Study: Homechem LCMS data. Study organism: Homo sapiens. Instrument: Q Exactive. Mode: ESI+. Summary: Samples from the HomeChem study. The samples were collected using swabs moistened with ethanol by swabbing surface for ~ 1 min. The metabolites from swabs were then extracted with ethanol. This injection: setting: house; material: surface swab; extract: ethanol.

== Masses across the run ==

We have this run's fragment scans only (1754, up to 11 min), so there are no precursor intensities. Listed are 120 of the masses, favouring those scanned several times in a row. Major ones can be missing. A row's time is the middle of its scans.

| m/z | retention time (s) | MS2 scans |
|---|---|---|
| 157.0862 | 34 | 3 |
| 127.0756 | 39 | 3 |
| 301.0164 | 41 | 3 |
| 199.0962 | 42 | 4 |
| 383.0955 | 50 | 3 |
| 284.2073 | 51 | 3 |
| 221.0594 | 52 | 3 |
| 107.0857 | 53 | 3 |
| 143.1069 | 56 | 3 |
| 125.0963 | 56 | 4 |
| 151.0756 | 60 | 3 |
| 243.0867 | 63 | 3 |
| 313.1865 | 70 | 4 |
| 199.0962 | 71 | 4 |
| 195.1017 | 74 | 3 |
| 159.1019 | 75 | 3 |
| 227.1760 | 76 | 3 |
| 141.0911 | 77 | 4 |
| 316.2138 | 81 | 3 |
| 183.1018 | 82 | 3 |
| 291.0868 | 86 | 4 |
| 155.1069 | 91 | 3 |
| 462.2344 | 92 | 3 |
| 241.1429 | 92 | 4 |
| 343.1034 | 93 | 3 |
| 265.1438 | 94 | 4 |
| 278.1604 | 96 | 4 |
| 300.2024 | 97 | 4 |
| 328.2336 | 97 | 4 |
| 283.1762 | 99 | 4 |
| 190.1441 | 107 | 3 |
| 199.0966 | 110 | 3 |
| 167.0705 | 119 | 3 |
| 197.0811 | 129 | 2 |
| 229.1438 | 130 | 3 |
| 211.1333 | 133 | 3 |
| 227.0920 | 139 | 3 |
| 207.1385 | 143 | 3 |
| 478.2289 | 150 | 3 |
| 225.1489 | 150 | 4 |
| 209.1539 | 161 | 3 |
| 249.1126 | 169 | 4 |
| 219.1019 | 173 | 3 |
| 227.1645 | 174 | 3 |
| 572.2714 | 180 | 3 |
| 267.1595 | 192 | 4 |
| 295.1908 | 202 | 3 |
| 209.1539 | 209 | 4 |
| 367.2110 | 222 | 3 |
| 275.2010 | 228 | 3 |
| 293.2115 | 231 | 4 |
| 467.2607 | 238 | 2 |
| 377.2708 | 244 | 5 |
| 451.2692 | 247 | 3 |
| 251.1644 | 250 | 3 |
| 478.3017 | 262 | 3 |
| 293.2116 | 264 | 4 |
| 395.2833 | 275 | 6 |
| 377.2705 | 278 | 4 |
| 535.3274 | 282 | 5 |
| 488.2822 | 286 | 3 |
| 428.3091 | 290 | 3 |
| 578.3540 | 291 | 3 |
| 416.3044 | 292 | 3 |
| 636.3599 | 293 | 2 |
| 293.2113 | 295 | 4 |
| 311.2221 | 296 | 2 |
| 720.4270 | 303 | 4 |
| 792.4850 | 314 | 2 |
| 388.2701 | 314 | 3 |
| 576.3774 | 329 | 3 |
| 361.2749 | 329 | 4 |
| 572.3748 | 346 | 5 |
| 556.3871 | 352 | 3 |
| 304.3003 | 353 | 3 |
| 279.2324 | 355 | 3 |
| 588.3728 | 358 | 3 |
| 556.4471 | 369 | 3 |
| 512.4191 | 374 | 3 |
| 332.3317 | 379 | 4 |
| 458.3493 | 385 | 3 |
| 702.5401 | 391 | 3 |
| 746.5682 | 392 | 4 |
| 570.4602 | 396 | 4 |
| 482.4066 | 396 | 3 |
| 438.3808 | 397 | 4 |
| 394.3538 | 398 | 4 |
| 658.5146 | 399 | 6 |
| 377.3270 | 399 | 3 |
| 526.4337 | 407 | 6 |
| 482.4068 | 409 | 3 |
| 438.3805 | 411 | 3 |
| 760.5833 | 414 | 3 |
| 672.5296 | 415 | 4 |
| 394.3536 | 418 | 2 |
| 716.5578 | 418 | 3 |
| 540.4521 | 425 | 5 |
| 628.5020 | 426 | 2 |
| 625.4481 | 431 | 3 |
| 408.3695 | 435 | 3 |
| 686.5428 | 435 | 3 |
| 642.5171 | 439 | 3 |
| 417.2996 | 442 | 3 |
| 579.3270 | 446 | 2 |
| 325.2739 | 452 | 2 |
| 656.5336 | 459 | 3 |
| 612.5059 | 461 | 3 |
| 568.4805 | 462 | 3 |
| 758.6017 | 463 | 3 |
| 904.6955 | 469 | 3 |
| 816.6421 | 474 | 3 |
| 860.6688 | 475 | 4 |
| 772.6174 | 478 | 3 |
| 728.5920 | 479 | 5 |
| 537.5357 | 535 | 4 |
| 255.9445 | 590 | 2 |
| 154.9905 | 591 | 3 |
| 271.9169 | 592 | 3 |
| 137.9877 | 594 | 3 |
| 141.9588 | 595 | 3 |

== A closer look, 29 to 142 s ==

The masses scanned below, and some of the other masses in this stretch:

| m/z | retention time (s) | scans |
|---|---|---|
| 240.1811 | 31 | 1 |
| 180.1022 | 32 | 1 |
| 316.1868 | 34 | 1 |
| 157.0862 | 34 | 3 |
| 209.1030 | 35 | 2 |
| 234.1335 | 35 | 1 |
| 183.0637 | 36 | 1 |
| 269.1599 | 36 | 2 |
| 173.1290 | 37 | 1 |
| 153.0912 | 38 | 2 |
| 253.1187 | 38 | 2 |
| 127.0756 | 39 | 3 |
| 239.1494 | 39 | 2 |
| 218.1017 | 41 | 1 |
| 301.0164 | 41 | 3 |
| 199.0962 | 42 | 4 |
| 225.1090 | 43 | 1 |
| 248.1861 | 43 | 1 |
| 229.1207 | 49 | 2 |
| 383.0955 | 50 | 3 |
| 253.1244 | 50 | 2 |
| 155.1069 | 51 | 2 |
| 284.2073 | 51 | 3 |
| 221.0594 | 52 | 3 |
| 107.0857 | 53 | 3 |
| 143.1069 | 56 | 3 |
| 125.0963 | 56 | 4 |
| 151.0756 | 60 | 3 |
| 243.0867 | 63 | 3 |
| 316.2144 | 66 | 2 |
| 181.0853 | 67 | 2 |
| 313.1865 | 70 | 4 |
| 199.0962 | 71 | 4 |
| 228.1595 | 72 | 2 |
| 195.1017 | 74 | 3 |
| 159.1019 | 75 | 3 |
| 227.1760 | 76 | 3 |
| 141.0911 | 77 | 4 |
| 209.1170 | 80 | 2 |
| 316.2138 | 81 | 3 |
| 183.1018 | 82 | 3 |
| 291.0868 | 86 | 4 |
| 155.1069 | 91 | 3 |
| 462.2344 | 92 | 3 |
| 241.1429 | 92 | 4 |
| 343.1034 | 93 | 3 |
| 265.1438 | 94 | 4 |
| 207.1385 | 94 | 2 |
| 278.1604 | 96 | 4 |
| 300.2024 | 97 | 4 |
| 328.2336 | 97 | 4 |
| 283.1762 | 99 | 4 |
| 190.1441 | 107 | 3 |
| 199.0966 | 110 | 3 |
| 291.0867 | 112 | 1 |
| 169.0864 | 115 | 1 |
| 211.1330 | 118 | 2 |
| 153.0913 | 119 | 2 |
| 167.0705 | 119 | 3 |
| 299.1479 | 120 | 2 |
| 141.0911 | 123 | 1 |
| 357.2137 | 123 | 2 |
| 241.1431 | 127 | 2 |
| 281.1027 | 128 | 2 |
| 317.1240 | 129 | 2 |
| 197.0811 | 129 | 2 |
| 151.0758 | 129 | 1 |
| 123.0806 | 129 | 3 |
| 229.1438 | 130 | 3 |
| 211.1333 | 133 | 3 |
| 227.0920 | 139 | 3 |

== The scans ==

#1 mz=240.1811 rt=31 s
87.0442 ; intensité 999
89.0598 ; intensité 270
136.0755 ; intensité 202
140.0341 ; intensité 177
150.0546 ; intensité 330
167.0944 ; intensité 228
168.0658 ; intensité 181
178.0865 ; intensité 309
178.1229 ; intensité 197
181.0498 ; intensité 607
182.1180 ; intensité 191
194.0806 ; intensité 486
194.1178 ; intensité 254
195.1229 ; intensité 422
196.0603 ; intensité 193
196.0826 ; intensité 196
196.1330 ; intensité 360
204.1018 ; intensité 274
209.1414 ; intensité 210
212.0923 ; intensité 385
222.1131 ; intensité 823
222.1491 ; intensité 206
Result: Precursor loses C2H7N to 195.1229. Composition C10H26NO5+; not identified further. A better scan would help confirm this.

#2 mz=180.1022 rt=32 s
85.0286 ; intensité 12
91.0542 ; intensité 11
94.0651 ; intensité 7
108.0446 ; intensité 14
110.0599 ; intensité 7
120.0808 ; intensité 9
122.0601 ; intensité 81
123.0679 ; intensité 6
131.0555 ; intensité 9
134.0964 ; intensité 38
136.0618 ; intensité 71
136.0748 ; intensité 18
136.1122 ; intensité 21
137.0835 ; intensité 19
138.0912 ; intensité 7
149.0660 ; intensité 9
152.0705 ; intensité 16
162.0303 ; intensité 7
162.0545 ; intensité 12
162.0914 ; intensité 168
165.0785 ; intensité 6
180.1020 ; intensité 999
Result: Precursor loses H2O to 162.0914, CO2 to 136.1122, CH2O2 to 134.0964. C10H14NO2+; most likely C10H13NO2 as [M+H]+. No structure assigned.
Structure candidates for C10H13NO2 [M+H]+, most likely first: Maltoxazine, O=C1CCC2=C1N1CCCC1OC2, p=0.06; CC(O)=C1CC(=O)C2=C1CCCN2, p=0.04; other, p=0.90

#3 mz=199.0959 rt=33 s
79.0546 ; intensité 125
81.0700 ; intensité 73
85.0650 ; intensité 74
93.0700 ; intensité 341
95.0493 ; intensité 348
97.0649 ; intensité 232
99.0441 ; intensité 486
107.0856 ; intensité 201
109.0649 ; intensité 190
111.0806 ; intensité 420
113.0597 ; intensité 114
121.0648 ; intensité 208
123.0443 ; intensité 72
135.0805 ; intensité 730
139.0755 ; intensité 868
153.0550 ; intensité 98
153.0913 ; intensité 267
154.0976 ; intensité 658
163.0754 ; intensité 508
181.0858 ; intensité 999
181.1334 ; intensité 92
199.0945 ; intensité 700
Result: Precursor loses H2O to 181.0858, 2 H2O to 163.0754, C2H4O2 to 139.0755, CH2O2 + H2O to 135.0805. Fragments with one fitting formula: 154.0976 C7H12N3O+, 135.0805 C9H11O+, 111.0806 C7H11O+, 99.0441 C5H7O2+, 95.0493 C6H7O+. Formula: undetermined. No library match.

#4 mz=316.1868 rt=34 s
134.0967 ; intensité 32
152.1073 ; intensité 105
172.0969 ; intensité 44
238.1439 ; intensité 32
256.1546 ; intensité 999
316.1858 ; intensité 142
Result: Ion formula probably C14H26N3O5+.

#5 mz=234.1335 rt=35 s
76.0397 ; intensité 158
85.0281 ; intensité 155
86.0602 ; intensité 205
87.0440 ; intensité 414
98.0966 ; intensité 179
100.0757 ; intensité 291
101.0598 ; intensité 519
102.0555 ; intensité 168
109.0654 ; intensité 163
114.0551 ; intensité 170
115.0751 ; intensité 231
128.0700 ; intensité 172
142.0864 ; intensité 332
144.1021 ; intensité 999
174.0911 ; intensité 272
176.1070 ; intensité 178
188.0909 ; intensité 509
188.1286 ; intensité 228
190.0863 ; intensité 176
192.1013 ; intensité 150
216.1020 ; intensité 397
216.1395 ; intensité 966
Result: Precursor loses CH2O2 to 188.1286, C2H6O to 188.0909. C10H20NO5+; most likely C10H19NO5 as [M+H]+. No structure assigned. A better scan would help confirm this.
Structure candidates for C10H19NO5 [M+H]+, most likely first: Hopantenic acid, CC(C)(CO)C(O)C(=O)NCCCC(=O)O, p=0.09; CC(O)C(NC(=O)CCCCCO)C(=O)O (in silico), p=0.05; other, p=0.86

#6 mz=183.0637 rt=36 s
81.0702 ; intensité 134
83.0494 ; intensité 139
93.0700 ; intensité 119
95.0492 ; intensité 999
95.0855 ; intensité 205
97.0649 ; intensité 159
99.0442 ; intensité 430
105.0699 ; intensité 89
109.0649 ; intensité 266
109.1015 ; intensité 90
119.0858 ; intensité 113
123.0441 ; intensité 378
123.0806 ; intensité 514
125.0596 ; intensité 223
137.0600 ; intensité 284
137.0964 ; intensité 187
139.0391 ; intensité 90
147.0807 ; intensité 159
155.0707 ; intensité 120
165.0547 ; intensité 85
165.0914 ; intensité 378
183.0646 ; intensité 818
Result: Fragments with one fitting formula: 137.0600 C8H9O2+, 123.0806 C8H11O+, 123.0441 C7H7O2+, 99.0442 C5H7O2+, 95.0492 C6H7O+. Formula: undetermined. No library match.

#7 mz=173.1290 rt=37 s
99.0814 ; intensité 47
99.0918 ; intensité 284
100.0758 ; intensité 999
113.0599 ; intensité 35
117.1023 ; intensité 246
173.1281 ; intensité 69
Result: [M+H]+ of C8H16N2O2; best candidate, uncertain: N-[2-(propanoylamino)ethyl]propanamide, CCC(=O)NCCNC(=O)CC. Class: Carboxylic acids and derivatives.
Structure candidates for C8H16N2O2 [M+H]+, most likely first: N-[2-(propanoylamino)ethyl]propanamide, CCC(=O)NCCNC(=O)CC, p=0.52; other, p=0.48

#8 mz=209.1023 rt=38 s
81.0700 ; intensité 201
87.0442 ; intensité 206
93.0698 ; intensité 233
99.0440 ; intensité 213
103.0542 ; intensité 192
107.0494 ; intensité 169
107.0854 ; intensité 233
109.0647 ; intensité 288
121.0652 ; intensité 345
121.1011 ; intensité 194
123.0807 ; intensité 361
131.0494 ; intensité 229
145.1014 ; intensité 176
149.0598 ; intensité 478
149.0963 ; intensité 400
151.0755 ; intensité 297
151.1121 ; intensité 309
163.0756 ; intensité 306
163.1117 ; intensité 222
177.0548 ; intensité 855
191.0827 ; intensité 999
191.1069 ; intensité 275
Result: Composition C8H17O6+; not identified further. A better scan would help confirm this. Much of the strong signal is not assigned to this ion.

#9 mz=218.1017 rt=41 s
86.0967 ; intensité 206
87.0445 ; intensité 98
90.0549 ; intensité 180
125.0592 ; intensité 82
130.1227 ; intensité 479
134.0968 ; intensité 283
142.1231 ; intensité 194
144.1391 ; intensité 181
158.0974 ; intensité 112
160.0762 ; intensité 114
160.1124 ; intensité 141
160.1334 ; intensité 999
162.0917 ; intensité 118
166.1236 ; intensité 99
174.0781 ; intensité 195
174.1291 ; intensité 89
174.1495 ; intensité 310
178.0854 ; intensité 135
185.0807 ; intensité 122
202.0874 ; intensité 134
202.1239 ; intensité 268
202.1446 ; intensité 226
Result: Ion formula probably C9H16NO5+. A better scan would help confirm this. Much of the strong signal is not assigned to this ion.

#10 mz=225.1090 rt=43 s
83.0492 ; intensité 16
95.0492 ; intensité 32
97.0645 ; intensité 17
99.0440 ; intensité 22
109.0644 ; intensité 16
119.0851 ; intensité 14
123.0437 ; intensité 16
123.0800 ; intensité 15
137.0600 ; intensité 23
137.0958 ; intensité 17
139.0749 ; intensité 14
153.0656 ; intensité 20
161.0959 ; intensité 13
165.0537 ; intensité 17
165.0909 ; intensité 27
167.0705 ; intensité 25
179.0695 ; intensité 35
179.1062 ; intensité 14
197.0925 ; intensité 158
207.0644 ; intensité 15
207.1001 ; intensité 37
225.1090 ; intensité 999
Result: Ion formula probably C10H18NaO4+. A better scan would help confirm this.

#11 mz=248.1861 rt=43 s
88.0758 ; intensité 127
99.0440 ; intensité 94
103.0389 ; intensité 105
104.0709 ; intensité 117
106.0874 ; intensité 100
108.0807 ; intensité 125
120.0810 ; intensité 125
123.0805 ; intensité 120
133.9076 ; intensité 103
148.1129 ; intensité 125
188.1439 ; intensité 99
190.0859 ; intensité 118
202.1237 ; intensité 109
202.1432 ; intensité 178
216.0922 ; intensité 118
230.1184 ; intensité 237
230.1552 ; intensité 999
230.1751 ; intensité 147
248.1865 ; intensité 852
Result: Precursor loses H2O to 230.1751, C2H6O to 202.1432. Composition C12H26NO4+; not identified further. A better scan would help confirm this.

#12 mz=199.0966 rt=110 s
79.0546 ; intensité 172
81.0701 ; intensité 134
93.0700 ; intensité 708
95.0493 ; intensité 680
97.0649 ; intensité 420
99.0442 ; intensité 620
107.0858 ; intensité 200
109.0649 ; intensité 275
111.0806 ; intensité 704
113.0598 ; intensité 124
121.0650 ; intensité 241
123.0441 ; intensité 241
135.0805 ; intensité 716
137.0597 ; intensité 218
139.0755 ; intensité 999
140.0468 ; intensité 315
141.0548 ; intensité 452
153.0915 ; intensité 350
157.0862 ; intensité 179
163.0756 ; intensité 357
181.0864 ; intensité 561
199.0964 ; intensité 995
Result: C10H15O4+; most likely C10H14O4 as [M+H]+. No structure assigned.

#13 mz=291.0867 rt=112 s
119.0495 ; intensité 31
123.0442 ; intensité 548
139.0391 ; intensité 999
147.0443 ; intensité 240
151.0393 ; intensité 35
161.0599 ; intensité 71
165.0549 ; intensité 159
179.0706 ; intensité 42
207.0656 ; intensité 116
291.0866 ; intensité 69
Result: C15H14O6, seen as [M+H]+. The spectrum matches epicatechin, Oc1cc(C2Oc3cc(O)cc(O)c3CC2O)ccc1O (MSI level 2). Alternative with the same formula: 3`,4,4`,5,7-Pentahydroxyflavan (Oc1cc(O)c2c(c1)OC(c1ccc(O)c(O)c1)CC2O). (Phenylpropanoids and polyketides / Flavonoids)

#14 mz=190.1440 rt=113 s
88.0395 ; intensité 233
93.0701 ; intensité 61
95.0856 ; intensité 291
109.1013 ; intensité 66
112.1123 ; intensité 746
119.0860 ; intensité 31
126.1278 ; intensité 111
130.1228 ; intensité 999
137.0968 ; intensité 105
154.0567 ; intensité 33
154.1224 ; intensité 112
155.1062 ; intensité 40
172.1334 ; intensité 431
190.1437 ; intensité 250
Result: C9H20NO3+; most likely C9H19NO3 as [M+H]+. No structure assigned.
Structure candidates for C9H19NO3 [M+H]+, most likely first: CCCCCC(O)C(N)CC(=O)O (in silico), p=0.19; CCCCC(O)CC(N)CC(=O)O (in silico), p=0.03; other, p=0.78

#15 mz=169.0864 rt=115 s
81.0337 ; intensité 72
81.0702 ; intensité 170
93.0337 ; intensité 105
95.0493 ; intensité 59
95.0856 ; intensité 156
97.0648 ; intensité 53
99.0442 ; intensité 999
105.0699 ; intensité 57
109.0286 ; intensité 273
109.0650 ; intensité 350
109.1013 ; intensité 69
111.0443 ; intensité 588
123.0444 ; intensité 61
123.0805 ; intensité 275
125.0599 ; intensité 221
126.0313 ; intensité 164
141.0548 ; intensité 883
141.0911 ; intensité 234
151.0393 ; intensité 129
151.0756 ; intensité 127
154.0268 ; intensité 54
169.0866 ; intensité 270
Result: C9H13O3+; most likely C9H12O3 as [M+H]+. No structure assigned.
Structure candidates for C9H12O3 [M+H]+, most likely first: Epoxyoxophorone, CC1(C)CC(=O)C2OC2(C)C1=O, p=0.05; 2-ethylidene-3-(2-oxoethyl)pentanedial, CC=C(C=O)C(CC=O)CC=O, p=0.05; Salinilactone F, CCCC(=O)C12CC1COC2=O, p=0.04; other, p=0.86

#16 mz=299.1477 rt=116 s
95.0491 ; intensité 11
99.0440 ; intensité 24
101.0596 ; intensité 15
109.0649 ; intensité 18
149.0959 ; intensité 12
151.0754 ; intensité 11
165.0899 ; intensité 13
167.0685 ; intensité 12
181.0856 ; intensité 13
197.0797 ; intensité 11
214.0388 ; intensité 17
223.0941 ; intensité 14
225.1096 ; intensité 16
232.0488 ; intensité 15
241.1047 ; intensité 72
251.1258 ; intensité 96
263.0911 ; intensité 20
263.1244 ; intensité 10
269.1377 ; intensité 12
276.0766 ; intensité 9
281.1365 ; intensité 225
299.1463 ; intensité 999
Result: C13H24NaO6+; most likely C13H24O6 as [M+Na]+. No structure assigned.

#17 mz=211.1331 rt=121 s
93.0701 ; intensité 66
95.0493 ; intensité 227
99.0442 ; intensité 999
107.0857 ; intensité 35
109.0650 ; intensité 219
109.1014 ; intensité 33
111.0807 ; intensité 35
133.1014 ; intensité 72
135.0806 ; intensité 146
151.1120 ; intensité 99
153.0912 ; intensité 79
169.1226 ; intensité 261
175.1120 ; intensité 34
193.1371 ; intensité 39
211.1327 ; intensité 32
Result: Composition C12H19O3+; not identified further.

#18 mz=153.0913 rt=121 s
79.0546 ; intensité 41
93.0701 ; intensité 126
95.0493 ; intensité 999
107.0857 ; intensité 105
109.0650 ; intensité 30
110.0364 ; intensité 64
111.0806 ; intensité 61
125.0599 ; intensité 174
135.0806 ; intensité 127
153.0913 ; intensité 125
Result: Composition C9H13O2+; not identified further.

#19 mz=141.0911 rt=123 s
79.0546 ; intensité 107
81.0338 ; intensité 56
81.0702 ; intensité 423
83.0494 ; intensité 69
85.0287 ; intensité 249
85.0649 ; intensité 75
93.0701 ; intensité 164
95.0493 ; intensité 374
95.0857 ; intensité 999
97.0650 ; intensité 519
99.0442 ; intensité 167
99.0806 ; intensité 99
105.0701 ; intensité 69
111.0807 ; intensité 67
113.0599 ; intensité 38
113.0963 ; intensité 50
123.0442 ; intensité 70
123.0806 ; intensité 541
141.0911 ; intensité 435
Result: Composition C8H13O2+; not identified further.

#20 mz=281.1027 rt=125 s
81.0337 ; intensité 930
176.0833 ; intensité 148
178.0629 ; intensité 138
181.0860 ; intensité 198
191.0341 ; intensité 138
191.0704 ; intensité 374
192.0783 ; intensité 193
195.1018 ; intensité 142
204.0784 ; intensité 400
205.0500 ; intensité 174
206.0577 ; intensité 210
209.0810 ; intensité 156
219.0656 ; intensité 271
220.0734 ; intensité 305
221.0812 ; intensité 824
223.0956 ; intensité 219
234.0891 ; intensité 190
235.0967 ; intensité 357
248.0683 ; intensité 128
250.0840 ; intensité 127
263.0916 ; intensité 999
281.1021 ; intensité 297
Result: Composition C14H17O6+; not identified further.

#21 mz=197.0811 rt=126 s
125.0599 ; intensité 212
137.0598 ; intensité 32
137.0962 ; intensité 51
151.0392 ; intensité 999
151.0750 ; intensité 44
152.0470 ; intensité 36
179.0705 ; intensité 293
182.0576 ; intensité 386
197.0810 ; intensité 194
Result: Composition C10H13O4+; not identified further. Class: Organooxygen compounds.

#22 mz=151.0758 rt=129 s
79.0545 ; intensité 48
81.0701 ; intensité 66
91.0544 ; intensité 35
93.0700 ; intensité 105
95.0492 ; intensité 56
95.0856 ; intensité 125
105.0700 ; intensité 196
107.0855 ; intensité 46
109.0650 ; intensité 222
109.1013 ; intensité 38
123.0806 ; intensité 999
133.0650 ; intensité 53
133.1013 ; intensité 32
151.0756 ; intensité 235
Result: Composition C9H11O2+; not identified further. May be an in-source fragment.

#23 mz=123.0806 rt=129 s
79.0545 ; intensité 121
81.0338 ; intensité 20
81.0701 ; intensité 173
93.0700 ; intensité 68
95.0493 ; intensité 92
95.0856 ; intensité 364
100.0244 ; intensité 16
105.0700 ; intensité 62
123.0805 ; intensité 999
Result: Composition C8H11O+; not identified further.

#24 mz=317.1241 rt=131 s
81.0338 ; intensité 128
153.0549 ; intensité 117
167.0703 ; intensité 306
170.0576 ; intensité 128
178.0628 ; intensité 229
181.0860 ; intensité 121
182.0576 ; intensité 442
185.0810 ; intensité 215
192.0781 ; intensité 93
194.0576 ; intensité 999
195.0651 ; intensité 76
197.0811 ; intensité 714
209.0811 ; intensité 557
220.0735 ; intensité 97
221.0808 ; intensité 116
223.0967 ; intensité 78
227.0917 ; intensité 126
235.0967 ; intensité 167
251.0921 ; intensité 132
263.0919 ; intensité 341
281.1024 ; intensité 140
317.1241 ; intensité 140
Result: C14H21O8+; most likely C14H20O8 as [M+H]+. No structure assigned.

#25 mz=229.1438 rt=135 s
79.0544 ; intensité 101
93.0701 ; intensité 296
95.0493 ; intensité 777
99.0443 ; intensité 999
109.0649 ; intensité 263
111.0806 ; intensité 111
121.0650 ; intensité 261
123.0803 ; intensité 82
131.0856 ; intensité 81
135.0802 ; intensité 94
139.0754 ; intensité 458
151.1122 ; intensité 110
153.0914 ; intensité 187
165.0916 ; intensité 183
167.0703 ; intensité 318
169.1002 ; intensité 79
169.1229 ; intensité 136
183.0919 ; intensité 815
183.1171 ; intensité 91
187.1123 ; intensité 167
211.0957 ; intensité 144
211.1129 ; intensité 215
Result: Composition C12H21O4+; not identified further. May be an in-source fragment.

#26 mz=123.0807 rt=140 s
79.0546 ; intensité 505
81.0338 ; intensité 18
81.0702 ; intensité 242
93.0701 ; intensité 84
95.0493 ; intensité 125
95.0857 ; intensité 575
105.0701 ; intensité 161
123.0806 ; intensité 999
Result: Composition C8H11O+; not identified further.

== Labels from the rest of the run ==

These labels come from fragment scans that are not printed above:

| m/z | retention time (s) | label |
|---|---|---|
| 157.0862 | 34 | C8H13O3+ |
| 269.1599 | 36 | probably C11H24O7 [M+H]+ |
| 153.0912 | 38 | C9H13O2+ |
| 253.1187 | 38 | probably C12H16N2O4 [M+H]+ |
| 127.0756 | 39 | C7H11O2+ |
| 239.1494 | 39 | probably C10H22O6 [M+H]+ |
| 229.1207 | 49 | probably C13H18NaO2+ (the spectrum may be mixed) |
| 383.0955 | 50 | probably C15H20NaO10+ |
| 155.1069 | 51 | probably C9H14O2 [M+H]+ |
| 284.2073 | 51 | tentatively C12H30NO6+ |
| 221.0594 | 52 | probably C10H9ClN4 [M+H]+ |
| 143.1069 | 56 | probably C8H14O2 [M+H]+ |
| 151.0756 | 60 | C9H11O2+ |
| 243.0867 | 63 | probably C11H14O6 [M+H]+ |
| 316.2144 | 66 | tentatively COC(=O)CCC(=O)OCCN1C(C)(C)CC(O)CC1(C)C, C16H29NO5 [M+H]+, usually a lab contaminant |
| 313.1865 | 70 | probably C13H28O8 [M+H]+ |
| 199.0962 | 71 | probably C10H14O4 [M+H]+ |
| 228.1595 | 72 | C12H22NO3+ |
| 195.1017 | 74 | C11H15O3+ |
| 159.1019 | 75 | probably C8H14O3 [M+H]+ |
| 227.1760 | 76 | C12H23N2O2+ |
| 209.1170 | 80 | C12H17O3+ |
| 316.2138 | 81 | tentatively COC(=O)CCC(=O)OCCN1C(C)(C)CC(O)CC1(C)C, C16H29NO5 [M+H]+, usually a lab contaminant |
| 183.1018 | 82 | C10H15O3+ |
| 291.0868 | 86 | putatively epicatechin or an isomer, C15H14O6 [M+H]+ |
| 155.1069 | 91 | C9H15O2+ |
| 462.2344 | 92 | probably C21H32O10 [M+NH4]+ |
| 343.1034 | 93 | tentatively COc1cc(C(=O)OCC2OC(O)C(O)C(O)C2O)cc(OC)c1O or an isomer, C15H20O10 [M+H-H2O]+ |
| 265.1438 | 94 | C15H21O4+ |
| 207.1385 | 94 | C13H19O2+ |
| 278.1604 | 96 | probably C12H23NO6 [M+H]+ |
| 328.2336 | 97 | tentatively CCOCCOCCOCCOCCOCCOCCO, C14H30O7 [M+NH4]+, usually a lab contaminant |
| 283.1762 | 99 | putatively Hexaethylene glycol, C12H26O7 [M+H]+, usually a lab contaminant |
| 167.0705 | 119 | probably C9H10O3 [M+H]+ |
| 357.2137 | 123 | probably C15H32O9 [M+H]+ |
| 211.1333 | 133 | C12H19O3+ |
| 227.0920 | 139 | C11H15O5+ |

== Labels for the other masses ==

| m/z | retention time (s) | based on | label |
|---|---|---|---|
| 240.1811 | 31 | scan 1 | probably C10H26NO5+ |
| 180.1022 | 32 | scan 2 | probably C10H13NO2 [M+H]+ |
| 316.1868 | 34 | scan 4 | tentatively C14H26N3O5+ |
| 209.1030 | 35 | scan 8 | probably C8H17O6+ (the spectrum may be mixed) |
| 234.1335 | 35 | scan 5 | probably C10H19NO5 [M+H]+ |
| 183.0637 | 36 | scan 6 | no label |
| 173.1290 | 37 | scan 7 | tentatively N-[2-(propanoylamino)ethyl]propanamide, C8H16N2O2 [M+H]+, usually a lab contaminant |
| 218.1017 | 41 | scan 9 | tentatively C9H16NO5+ (the spectrum may be mixed) |
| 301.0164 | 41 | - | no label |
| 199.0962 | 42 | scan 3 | no label |
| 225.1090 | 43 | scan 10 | tentatively C10H18NaO4+ |
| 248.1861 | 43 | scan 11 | probably C12H26NO4+ |
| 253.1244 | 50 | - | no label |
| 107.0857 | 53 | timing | probably [M+H-2H2O]+ of the molecule that gives 143.1069 (C8H14O2) |
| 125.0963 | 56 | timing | probably [M+H-H2O]+ of the molecule that gives 143.1069 (C8H14O2) |
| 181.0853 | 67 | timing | probably [M+H-H2O]+ of the molecule that gives 199.0962 (C10H14O4) |
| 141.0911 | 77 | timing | probably [M+H-H2O]+ of the molecule that gives 159.1019 (C8H14O3) |
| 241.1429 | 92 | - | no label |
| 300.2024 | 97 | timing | probably [M+NH4]+ of the molecule that gives 283.1762 (putatively Hexaethylene glycol), usually a lab contaminant |
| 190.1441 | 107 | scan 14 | probably C9H19NO3 [M+H]+ |
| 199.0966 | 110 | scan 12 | probably C10H14O4 [M+H]+ |
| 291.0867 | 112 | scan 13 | putatively epicatechin or an isomer, C15H14O6 [M+H]+ |
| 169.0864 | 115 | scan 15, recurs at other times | probably C9H12O3 [M+H]+ (perhaps background, or a peak's tail) |
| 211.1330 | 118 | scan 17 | C12H19O3+ |
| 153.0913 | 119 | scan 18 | C9H13O2+ |
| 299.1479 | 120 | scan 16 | probably C13H24O6 [M+Na]+ |
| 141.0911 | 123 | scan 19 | C8H13O2+ |
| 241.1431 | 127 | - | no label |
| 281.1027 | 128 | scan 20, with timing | probably [M+H-2H2O]+ of the molecule that gives 317.1240 (C14H20O8) |
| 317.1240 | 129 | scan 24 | probably C14H20O8 [M+H]+ |
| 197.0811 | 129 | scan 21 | C10H13O4+ |
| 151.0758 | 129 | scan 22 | C9H11O2+ |
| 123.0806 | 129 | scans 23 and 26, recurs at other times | C8H11O+ (perhaps background, or a peak's tail) |
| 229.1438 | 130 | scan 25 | C12H21O4+ |

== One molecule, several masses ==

- At 56 s, 3 masses probably come from one molecule, C8H14O2: 143.1069 [M+H]+, 125.0963 [M+H-H2O]+ and 107.0857 [M+H-2H2O]+.
- At 71 s, 2 masses probably come from one molecule, C10H14O4: 199.0962 [M+H]+ and 181.0853 [M+H-H2O]+.
- At 75 s, 2 masses probably come from one molecule, C8H14O3: 159.1019 [M+H]+ and 141.0911 [M+H-H2O]+.
- At 99 s, 2 masses probably come from one molecule, putatively Hexaethylene glycol (C12H26O7), usually a lab contaminant: 283.1762 [M+H]+ and 300.2024 [M+NH4]+.
- At 129 s, 2 masses probably come from one molecule, C14H20O8: 317.1240 [M+H]+ and 281.1027 [M+H-2H2O]+.